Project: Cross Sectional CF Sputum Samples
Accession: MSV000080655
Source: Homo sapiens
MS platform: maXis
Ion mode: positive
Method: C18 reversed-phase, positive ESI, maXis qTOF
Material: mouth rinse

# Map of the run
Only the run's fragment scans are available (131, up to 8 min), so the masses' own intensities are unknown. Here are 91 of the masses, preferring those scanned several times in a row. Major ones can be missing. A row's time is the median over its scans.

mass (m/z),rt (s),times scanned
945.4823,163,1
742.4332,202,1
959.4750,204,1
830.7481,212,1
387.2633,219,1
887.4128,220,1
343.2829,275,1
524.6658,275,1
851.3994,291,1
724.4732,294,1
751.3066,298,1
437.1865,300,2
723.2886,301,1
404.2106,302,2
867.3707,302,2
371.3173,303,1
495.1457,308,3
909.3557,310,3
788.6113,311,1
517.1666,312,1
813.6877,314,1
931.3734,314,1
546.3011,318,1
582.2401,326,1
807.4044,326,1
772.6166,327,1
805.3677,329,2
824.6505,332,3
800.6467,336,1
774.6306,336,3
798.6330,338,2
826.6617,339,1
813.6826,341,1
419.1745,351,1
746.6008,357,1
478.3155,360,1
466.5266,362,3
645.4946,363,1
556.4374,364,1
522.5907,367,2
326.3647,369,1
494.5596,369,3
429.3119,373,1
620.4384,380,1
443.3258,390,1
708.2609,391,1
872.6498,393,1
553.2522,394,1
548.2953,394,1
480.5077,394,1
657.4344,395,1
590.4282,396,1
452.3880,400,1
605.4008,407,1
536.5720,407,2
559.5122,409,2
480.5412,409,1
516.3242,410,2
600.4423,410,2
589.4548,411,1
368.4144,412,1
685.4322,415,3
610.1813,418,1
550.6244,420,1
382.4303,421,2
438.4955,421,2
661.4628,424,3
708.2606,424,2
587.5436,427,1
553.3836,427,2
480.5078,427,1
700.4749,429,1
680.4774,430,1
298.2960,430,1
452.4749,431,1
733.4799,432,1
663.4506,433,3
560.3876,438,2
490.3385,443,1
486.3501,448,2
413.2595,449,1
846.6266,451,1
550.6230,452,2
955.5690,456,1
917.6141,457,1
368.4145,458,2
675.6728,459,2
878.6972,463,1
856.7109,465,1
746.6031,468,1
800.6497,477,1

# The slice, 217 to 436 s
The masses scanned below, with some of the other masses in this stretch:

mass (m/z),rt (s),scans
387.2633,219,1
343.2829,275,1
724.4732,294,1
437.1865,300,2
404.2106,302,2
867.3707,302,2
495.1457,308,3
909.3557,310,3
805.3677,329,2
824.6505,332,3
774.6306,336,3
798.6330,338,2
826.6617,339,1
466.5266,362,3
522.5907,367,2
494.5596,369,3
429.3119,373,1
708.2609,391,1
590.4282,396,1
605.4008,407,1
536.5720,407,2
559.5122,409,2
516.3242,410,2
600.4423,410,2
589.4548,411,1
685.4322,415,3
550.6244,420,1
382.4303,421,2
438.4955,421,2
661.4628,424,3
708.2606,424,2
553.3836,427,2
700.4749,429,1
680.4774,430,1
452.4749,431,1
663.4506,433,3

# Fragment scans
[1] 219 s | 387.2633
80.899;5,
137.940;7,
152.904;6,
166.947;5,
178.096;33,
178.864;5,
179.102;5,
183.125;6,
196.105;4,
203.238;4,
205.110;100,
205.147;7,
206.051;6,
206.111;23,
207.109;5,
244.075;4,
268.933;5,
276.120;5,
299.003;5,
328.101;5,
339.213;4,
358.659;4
Ion C23H35N2O3+, likely [M+H]+ of C23H34N2O3; structure open. A better scan would help confirm this. Confidence 0.72.
Peaks:
205.110: C12H15NO2+•

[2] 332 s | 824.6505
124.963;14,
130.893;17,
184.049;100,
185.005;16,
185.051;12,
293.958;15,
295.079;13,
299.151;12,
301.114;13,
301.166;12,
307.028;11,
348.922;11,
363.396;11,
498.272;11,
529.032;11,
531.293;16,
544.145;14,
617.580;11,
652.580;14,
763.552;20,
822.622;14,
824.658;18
Best ion formula, uncertain: C48H91NO7P+. This spectrum alone may not be enough to confirm it.

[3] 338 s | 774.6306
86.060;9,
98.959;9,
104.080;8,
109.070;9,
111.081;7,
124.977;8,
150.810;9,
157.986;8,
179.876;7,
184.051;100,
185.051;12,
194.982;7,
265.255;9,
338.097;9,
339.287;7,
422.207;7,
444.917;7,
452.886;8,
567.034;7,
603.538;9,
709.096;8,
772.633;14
Fragments with one fitting formula: 111.081 C7H11O+, 86.060 C4H8NO+.

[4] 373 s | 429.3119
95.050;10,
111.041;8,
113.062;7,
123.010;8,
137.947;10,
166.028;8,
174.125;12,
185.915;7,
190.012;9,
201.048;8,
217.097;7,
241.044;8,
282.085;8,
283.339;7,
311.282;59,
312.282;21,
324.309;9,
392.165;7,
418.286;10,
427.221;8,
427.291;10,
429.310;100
Fragments with one fitting formula: 95.050 C6H7O+.

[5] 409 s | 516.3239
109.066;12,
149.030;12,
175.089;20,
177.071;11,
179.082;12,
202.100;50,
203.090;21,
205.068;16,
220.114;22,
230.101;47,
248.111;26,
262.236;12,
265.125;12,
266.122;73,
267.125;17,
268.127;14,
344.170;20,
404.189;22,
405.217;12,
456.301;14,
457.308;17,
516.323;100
Mass differences fit C2H4O2 to 456.301. Fragments with one fitting formula: 109.066 C7H9O+.

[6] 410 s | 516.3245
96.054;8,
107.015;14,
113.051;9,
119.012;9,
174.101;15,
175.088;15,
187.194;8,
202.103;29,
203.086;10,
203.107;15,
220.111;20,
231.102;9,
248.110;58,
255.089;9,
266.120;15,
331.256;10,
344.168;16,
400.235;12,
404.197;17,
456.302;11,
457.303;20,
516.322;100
Mass differences fit C2H4O2 to 456.302.

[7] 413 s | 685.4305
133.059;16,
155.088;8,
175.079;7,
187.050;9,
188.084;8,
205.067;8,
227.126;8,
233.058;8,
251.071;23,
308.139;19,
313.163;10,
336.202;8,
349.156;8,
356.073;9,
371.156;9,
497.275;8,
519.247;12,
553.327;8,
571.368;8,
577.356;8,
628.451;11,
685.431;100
Best ion formula, uncertain: C42H63NaO4P+. This ion alone may not settle the call.

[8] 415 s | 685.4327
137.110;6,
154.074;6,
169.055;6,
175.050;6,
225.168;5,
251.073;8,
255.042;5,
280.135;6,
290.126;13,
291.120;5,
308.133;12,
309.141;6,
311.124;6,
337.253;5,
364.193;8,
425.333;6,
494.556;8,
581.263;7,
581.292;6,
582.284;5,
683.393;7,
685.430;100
Best ion formula, uncertain: C42H63NaO4P+. This ion alone may not settle the call.

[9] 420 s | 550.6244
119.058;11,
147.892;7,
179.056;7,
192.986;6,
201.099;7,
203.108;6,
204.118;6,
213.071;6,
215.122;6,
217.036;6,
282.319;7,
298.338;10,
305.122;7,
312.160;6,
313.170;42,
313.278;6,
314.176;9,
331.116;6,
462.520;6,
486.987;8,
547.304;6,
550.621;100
No confident match or formula.

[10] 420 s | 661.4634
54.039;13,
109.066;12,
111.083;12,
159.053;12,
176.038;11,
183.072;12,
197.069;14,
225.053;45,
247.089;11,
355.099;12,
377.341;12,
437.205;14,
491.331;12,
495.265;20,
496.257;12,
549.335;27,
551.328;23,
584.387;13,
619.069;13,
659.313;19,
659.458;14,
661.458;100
Fragments with one fitting formula: 109.066 C7H9O+.

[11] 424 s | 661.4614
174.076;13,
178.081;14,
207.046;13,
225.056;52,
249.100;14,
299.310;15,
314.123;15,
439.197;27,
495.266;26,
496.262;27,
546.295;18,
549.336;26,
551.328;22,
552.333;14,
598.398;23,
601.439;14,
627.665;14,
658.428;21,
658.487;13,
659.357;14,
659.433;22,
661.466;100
Best ion formula, uncertain: C37H66NaO8+. This spectrum alone may not be enough to confirm it. Much of the strong signal is not assigned to this ion.

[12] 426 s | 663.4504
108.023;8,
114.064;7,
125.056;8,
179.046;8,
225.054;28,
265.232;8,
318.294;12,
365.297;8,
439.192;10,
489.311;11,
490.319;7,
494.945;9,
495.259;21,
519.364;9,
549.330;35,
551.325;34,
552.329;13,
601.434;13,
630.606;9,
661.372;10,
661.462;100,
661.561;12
Composition C42H64O4P+; not identified further. A better scan would help confirm this. Much of the strong signal is not assigned to this ion.

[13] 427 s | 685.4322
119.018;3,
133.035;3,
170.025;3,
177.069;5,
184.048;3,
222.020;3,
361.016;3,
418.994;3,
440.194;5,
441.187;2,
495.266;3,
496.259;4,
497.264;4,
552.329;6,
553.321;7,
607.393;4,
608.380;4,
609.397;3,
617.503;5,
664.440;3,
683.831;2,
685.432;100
Best ion formula, uncertain: C42H63NaO4P+. This ion alone may not settle the call.

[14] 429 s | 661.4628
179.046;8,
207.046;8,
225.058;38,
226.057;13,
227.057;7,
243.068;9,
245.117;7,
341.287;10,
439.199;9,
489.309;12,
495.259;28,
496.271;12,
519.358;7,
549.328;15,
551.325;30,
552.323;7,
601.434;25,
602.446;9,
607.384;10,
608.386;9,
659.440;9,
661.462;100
Best ion formula, uncertain: C37H66NaO8+. This spectrum alone may not be enough to confirm it. Much of the strong signal is not assigned to this ion.

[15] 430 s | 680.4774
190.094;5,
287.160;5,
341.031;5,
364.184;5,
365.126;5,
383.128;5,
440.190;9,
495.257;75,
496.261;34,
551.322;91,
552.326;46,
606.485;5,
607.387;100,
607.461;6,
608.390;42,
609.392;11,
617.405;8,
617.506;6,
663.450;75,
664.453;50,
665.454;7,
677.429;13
Best ion formula, uncertain: C42H67NO4P+. Confidence 0.58.
Peaks:
552.326: C33H47NO4P+
607.387: C38H56O4P+ (C4H11N lost)
663.450: C42H64O4P+ (NH3 lost)
664.453: C41H63NO4P+ (CH4 lost)

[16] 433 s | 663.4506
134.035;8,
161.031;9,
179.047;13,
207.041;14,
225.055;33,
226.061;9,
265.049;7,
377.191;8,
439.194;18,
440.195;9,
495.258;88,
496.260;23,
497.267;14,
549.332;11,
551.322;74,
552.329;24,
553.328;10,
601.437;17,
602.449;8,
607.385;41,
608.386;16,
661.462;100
Ion C42H64O4P+, likely [M+H]+ of C42H63O4P; structure open. Much of the strong signal is not assigned to this ion.

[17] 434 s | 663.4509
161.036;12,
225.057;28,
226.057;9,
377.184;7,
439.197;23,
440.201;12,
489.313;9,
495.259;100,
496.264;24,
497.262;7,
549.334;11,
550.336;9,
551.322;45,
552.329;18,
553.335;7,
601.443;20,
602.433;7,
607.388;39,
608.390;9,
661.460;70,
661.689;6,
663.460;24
Ion C42H64O4P+, likely [M+H]+ of C42H63O4P; structure open. Much of the strong signal is not assigned to this ion.

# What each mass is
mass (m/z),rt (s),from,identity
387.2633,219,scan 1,probably C23H34N2O3 [M+H]+
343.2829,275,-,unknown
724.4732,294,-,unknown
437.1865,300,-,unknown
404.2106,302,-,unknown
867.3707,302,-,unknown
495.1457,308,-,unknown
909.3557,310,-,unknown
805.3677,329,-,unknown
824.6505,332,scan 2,tentatively C48H91NO7P+
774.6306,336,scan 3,unknown
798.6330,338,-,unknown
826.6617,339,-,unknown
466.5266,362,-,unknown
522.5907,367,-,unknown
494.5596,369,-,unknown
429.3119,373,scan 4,unknown
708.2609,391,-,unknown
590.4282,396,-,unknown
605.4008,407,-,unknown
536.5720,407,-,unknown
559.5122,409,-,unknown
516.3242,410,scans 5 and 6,unknown
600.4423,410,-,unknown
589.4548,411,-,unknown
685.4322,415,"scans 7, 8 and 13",tentatively C42H63NaO4P+
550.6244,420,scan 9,unknown
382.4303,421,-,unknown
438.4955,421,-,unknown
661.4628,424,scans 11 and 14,tentatively C37H66NaO8+ (the spectrum may be mixed)
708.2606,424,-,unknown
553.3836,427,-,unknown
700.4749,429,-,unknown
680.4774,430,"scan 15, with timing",probably [M+NH4]+ of the molecule that gives 663.4506 (C42H63O4P)
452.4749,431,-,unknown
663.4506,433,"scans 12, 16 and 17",probably C42H63O4P [M+H]+ (the spectrum may be mixed)

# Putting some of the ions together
- At 433 s, 2 masses probably come from one molecule, C42H63O4P: 663.4506 [M+H]+ and 680.4774 [M+NH4]+.